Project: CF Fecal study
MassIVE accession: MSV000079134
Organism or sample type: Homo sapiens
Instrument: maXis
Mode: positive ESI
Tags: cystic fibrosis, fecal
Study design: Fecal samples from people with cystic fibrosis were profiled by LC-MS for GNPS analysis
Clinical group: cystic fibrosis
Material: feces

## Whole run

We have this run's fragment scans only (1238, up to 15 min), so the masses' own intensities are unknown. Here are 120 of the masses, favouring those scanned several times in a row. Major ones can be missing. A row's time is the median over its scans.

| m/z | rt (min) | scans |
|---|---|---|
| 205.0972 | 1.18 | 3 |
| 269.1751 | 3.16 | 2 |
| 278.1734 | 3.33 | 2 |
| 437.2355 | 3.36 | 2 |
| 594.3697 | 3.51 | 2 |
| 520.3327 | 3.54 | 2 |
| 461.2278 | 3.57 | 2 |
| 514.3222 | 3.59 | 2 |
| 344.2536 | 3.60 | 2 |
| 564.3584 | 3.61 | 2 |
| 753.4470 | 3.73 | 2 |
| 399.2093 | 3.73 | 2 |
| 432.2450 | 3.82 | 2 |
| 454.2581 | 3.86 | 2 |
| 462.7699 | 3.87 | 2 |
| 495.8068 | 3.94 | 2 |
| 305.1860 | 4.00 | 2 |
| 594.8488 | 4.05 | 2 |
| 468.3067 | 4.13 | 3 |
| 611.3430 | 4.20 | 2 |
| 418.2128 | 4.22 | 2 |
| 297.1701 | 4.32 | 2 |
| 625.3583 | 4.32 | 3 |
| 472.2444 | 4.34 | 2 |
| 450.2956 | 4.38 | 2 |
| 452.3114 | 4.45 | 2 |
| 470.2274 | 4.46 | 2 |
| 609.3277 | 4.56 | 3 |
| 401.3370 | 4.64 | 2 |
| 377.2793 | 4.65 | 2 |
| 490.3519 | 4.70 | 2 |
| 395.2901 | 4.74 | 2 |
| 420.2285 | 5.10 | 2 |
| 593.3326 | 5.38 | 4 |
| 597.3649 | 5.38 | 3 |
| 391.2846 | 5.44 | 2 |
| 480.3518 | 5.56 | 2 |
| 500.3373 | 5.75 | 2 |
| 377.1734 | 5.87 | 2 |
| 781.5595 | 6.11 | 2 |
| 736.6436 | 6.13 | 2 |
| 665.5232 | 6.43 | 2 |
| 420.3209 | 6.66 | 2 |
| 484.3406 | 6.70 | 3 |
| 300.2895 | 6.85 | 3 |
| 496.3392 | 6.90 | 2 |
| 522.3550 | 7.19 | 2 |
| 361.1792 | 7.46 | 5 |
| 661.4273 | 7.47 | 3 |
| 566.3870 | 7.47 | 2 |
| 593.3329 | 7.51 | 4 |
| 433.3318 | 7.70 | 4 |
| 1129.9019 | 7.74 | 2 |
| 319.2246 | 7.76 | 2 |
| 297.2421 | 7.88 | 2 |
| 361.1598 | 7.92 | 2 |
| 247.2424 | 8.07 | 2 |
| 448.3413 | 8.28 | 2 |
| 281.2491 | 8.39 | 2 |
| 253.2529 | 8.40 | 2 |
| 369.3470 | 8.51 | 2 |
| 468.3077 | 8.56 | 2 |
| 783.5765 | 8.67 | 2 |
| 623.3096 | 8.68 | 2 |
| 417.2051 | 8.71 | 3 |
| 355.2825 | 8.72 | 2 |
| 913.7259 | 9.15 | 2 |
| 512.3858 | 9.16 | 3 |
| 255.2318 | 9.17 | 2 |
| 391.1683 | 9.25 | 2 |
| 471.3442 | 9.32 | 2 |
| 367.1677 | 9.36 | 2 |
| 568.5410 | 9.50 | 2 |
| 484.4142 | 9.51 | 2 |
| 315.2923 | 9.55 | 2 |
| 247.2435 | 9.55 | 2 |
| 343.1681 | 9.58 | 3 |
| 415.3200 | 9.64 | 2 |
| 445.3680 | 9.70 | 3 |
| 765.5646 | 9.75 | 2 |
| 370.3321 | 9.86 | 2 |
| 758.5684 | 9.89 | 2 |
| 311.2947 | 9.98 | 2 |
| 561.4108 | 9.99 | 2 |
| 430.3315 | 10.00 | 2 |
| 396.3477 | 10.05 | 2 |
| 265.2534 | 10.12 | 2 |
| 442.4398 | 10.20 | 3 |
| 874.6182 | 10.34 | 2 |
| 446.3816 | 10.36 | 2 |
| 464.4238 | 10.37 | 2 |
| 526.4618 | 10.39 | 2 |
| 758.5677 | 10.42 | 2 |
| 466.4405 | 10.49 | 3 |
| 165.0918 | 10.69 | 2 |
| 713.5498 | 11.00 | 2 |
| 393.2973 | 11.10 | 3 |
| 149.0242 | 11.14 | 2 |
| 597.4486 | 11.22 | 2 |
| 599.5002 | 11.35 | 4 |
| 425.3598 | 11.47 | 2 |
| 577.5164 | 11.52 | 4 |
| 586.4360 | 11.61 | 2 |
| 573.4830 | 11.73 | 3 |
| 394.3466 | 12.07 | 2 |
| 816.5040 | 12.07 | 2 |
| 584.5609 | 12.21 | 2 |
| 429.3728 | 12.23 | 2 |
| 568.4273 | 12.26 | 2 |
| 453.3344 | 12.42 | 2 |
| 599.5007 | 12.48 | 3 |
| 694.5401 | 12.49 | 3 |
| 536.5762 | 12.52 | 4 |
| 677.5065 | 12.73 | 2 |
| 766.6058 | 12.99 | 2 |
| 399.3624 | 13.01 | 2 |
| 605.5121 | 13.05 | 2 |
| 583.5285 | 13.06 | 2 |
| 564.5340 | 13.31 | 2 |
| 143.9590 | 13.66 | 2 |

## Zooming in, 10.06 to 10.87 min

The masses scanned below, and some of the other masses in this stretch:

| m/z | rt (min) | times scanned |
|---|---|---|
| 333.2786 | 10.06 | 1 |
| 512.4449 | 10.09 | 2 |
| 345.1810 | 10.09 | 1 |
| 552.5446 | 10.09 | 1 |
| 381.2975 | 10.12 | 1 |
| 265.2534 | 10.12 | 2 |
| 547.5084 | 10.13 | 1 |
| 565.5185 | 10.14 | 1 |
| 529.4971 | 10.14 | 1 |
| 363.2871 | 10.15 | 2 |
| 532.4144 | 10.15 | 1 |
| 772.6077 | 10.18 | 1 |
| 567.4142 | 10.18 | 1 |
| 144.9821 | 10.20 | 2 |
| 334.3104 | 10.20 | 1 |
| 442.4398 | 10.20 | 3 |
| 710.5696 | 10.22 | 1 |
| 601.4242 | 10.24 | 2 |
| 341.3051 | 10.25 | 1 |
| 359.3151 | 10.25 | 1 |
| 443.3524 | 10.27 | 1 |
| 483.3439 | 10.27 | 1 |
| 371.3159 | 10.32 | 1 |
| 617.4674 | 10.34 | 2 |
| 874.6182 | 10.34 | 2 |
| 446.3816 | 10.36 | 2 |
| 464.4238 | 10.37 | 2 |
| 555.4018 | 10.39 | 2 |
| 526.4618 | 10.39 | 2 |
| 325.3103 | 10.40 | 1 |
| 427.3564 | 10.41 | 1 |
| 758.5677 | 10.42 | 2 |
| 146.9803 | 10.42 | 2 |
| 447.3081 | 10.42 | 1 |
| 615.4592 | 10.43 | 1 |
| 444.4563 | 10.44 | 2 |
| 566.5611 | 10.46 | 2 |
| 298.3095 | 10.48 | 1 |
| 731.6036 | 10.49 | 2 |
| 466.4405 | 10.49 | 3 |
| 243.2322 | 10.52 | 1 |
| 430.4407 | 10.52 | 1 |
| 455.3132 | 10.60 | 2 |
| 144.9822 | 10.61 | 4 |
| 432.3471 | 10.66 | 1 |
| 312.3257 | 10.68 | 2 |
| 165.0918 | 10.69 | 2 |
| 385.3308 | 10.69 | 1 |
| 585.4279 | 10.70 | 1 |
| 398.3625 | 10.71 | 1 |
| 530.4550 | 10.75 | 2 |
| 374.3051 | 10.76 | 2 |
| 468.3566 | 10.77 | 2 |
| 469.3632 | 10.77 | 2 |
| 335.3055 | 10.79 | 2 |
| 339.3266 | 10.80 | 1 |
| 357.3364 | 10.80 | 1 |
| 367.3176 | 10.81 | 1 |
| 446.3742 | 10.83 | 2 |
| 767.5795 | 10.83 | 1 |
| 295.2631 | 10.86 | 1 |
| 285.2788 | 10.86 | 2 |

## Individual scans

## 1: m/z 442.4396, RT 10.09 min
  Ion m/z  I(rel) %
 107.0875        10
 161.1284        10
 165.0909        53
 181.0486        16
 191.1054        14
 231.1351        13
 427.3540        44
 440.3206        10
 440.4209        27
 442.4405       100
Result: No formula scored well. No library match.

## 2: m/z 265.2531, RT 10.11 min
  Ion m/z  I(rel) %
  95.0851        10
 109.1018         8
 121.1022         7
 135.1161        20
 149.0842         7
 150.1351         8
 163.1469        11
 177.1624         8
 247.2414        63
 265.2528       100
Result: Neutral losses: H2O to 247.2414. Ion formula C18H33O+; adduct and structure open. This scan alone may not settle the call. Confidence 0.98.

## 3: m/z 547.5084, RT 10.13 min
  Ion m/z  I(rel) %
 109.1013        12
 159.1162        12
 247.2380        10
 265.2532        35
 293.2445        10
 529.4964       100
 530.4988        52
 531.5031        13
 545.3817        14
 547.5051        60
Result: Neutral losses: H2O to 529.4964. C36H67O3+; most likely C36H66O3 as [M+H]+. No structure assigned. Confidence 0.73.

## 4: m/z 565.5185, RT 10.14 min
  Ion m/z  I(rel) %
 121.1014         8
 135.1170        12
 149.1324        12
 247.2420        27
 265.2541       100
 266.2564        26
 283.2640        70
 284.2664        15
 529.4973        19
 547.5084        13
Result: Neutral losses: H2O to 547.5084, 2 H2O to 529.4973. Ion formula C36H69O4+; adduct and structure open. Confidence 1.00. Class: Fatty Acyls.

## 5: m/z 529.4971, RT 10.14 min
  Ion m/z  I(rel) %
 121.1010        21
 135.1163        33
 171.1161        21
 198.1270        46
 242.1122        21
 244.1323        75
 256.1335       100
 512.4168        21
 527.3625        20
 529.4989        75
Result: Small ions: 171.1161 C13H15+, 135.1163 C10H15+, 121.1010 C9H13+. No formula scored well. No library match.

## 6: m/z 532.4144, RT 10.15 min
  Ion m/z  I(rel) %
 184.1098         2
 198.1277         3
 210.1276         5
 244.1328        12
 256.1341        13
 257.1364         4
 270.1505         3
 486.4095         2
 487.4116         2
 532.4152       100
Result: Neutral losses: CH2O2 to 486.4095. No formula scored well. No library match.

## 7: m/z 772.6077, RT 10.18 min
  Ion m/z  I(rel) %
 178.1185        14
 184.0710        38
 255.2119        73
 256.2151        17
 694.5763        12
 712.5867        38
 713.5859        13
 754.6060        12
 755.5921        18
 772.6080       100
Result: Neutral losses: C2H4O2 to 712.5867. No formula scored well. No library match.

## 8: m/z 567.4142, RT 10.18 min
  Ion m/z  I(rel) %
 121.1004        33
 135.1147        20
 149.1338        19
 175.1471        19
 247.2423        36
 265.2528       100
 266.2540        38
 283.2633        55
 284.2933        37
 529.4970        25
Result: Small ions: 121.1004 C9H13+. No formula scored well. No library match.

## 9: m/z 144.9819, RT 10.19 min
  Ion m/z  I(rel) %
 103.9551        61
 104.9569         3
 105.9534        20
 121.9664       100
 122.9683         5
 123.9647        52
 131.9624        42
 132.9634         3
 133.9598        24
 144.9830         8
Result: Likely inorganic or metal-containing ion. Confidence 0.80.

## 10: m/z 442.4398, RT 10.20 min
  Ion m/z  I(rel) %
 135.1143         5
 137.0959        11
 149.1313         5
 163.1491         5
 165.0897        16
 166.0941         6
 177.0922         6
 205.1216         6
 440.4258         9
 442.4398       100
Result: No formula scored well. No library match.

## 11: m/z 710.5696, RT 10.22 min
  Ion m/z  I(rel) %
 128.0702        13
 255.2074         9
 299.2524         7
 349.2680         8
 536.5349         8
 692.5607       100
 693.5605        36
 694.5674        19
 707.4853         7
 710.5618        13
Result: Neutral losses: H2O to 692.5607. Best ion formula, uncertain: C45H76NO5+. Confidence 0.79.

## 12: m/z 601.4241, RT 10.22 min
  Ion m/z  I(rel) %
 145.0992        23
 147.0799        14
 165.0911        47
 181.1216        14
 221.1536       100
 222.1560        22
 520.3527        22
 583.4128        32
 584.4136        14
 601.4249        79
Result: Ion formula C40H57O4+; adduct and structure open. Confidence 0.97. Class: Prenol lipids.

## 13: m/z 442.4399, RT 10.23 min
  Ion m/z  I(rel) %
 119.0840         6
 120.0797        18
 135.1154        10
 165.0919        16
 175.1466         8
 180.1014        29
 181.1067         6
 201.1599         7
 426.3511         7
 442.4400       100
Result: No formula scored well. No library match.

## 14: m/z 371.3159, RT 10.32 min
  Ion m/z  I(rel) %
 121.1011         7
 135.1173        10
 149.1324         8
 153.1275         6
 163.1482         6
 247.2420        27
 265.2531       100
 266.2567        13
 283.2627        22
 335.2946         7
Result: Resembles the [M+H]+ spectrum of MG 18:1 (m/z 357.2999); the precursor differs by +CH2. That gives C22H42O4 ([M+H]+). Probably one more CH2 (methylated form or homolog); the site is not known. Treat the relationship as a lead only.

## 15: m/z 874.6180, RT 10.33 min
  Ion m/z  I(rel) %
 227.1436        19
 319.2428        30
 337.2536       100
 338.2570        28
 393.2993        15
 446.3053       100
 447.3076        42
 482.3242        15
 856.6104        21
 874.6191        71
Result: Neutral losses: H2O to 856.6104. No formula scored well. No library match.

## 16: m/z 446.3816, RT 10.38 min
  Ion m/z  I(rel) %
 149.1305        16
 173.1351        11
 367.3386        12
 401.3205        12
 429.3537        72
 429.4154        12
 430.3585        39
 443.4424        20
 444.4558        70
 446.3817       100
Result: Neutral losses: NH3 to 429.3537. No formula scored well. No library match.

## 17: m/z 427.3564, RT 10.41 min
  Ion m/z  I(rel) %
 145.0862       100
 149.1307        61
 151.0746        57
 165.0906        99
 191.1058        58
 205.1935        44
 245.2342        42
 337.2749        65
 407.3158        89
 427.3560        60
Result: Best ion formula, uncertain: C29H47O2+. The call may need more than this one scan.

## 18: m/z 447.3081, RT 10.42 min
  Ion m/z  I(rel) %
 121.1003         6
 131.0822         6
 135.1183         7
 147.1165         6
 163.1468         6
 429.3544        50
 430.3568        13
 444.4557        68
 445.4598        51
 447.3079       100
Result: Small ions: 147.1165 C11H15+, 121.1003 C9H13+. No formula scored well. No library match.

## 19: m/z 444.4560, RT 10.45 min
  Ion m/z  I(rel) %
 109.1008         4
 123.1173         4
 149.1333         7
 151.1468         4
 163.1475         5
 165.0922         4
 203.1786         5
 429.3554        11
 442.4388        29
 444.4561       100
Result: Best ion formula, uncertain: C31H58N+.

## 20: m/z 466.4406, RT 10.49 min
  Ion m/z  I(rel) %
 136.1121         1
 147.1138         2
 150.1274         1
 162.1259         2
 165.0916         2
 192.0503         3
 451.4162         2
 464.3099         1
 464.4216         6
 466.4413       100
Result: Best ion formula, uncertain: C31H57NNa+. Another ion of the same compound would help confirm this.

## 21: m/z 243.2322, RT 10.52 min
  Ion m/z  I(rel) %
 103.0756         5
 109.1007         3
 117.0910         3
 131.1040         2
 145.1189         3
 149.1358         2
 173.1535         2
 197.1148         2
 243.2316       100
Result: C15H31O2+; most likely C15H30O2 as [M+H]+. No structure assigned. Confidence 0.98.
Candidates for C15H30O2 [M+H]+, with the chance of each: Methyl tetradecanoate, CCCCCCCCCCCCCC(=O)OC: 46%; not listed: 54%

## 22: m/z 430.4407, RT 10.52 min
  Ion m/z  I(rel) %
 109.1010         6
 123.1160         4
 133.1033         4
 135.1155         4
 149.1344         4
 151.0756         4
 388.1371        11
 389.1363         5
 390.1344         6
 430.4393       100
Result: Small ions: 123.1160 C9H15+, 109.1010 C8H13+. No formula scored well. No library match.

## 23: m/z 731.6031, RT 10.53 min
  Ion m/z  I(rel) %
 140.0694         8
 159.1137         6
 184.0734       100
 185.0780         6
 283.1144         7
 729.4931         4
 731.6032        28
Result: SM 36:1;O2, C41H83N2O6P, [M+H]+; sphingomyelin by its class-specific fragments.

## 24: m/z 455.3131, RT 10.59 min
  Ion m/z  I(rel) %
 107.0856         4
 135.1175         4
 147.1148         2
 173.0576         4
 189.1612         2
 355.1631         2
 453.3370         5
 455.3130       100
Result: C27H44NaO4+; most likely C27H44O4 as [M+Na]+. No structure assigned. Confidence 0.70.
Candidates for C27H44O4 [M+Na]+, with the chance of each: Calcitetrol, C=C1C(=CC=C2CCCC3(C)C2CCC3C(C)CCC(O)C(C)(C)O)CC(O)CC1O: 28%; not listed: 72%

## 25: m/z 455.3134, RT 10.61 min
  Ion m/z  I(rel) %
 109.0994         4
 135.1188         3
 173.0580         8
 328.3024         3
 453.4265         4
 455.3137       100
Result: Best ion formula, uncertain: C27H44NaO4+. Confidence 0.64.

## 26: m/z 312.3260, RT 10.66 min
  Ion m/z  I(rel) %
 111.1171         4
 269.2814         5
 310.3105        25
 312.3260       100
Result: Ion formula C20H42NO+; adduct and structure open.

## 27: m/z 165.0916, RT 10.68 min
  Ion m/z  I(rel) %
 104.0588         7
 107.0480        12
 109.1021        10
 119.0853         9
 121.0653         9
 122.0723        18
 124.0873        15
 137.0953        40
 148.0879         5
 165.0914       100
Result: C10H13O2+; most likely C10H12O2 as [M+H]+. No structure assigned. Confidence 0.91.

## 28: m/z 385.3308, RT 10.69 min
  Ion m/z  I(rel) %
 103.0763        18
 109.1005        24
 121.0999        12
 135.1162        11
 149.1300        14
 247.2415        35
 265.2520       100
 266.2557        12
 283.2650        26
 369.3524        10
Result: Small ions: 135.1162 C10H15+, 109.1005 C8H13+. Candidate ion formulas, none certain: C23H45O4+ 0.42. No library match.

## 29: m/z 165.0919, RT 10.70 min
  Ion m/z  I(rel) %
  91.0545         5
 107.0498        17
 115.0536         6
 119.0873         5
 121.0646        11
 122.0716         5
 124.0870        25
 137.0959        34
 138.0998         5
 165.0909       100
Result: Neutral losses: CO to 137.0959, CH2O2 to 119.0873. C10H13O2+; most likely C10H12O2 as [M+H]+. No structure assigned. Confidence 0.90.

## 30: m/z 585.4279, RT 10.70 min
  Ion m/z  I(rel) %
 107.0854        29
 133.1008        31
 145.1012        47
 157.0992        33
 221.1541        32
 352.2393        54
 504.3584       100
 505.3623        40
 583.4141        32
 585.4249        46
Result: Small ions: 145.1012 C11H13+, 133.1008 C10H13+, 107.0854 C8H11+. No formula scored well. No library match.

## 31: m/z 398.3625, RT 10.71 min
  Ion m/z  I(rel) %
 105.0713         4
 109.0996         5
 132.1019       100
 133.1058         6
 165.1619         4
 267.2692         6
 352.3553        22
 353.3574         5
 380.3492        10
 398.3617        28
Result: C24H48NO3+; most likely C24H47NO3 as [M+H]+. No structure assigned. Confidence 0.92. Class: Carboxylic acids and derivatives.
Candidates for C24H47NO3 [M+H]+, with the chance of each: 4-methyl-2-(octadecanoylamino)pentanoic acid, CCCCCCCCCCCCCCCCCC(=O)NC(CC(C)C)C(=O)O: 34%; 3-methyl-2-(octadecanoylamino)pentanoic acid, CCCCCCCCCCCCCCCCCC(=O)NC(C(=O)O)C(C)CC: 5%; not listed: 61%

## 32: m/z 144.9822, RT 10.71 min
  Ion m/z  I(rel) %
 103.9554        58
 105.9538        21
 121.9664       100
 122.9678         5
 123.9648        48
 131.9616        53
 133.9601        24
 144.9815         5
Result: Likely inorganic or metal-containing ion. Confidence 0.80.

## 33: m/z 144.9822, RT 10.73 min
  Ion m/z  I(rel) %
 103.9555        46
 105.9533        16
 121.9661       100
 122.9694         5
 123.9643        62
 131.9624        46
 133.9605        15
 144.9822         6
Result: Likely inorganic or metal-containing ion. Confidence 0.80.

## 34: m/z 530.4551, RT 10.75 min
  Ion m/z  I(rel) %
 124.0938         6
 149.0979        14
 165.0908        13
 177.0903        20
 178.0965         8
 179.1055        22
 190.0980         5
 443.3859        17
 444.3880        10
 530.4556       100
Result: Candidate ion formulas, none certain: C34H60NO3+ 0.28. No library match.

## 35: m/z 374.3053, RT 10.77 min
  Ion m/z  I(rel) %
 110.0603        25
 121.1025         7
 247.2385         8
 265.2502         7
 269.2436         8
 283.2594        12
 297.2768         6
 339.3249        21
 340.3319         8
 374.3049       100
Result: Best ion formula, uncertain: C24H40NO2+.

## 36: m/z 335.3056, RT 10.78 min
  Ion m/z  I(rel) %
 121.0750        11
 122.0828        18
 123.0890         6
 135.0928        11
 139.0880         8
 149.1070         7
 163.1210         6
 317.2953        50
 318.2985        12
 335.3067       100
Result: Neutral losses: H2O to 317.2953. C21H39N2O+; most likely C21H38N2O as [M+H]+. No structure assigned. Confidence 0.89.

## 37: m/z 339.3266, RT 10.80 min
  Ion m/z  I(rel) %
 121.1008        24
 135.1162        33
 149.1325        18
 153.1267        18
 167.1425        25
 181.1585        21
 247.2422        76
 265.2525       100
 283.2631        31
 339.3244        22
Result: Ion formula C22H43O2+; adduct and structure open. Confidence 1.00. Class: Fatty Acyls.

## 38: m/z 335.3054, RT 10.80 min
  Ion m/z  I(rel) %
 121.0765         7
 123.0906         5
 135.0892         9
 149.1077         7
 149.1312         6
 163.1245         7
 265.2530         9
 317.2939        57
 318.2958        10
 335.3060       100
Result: Neutral losses: H2O to 317.2939. Candidate ion formulas, none certain: C21H39N2O+ 0.95. The first would be C21H38N2O as [M+H]+. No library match.

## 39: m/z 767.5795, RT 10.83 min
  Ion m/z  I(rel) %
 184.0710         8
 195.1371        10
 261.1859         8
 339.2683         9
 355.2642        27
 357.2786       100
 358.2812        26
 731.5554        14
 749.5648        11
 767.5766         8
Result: Ion formula C48H79O7+; adduct and structure open. Confidence 1.00.

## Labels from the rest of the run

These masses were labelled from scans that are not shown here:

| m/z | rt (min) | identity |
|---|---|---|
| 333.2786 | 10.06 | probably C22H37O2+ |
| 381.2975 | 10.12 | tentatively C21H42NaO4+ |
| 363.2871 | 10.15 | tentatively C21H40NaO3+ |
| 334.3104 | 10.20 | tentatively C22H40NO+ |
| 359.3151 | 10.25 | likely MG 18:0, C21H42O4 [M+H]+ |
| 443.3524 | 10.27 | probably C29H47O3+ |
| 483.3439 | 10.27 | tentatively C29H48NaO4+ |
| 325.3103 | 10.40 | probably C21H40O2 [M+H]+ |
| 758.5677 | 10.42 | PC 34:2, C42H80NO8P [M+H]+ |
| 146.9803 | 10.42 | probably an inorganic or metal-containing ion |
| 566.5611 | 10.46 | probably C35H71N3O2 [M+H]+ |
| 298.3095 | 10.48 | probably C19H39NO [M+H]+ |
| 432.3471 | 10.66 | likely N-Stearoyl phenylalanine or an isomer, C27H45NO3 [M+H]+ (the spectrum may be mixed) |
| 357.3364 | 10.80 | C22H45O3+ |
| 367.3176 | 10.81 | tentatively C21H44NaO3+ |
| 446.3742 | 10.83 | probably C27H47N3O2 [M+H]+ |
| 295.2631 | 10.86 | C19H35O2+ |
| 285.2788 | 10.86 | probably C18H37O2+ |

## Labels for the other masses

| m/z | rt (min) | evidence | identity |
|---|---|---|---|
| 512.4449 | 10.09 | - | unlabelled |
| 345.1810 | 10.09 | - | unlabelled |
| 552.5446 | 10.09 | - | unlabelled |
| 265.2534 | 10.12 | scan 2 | probably C18H33O+ |
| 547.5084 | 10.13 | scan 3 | probably C36H66O3 [M+H]+ |
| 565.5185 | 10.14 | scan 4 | C36H69O4+ |
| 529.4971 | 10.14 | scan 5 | unlabelled |
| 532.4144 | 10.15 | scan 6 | unlabelled |
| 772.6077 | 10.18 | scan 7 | unlabelled |
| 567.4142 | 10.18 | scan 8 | unlabelled |
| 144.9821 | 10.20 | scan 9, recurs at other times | probably an inorganic or metal-containing ion (perhaps background, or a peak's tail) |
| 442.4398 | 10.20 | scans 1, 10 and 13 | unlabelled |
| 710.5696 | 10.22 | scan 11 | tentatively C45H76NO5+ |
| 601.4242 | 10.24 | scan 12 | C40H57O4+ |
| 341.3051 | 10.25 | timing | probably [M+H-H2O]+ of the molecule that gives 359.3151 (likely MG 18:0) |
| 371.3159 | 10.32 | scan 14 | probably C22H42O4 [M+H]+ |
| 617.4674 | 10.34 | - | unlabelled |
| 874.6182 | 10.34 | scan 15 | unlabelled |
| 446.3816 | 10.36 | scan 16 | unlabelled |
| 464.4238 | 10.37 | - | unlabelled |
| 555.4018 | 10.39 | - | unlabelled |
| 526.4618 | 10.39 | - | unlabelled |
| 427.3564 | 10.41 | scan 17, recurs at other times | tentatively C29H47O2+ (perhaps background, or a peak's tail) |
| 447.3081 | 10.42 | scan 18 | unlabelled |
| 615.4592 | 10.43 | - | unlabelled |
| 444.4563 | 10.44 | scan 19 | tentatively C31H58N+ |
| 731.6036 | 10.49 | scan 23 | SM 36:1;O2, C41H83N2O6P [M+H]+ |
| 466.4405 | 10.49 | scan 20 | tentatively C31H57NNa+ |
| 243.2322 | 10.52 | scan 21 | probably C15H30O2 [M+H]+ |
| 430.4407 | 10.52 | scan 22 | unlabelled |
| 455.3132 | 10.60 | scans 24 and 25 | probably C27H44O4 [M+Na]+ |
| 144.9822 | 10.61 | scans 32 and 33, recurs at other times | probably an inorganic or metal-containing ion (perhaps background, or a peak's tail) |
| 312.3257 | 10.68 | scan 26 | probably C20H42NO+ |
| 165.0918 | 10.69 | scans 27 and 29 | probably C10H12O2 [M+H]+ |
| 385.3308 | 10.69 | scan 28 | unlabelled |
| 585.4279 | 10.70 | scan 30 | unlabelled |
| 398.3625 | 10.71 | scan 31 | probably C24H47NO3 [M+H]+ |
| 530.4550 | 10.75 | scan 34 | unlabelled |
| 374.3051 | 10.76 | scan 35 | tentatively C24H40NO2+ |
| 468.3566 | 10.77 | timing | probably [M+Na]+ of the molecule that gives 446.3742 (C27H47N3O2) |
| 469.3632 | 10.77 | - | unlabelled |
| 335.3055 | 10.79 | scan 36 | probably C21H38N2O [M+H]+ |
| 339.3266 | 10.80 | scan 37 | C22H43O2+ |
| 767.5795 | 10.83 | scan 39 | C48H79O7+ |

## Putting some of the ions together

- At 10.25 min, 2 masses probably come from one molecule, likely MG 18:0 (C21H42O4): 359.3151 [M+H]+ and 341.3051 [M+H-H2O]+.
- At 10.83 min, 2 masses probably come from one molecule, C27H47N3O2: 446.3742 [M+H]+ and 468.3566 [M+Na]+.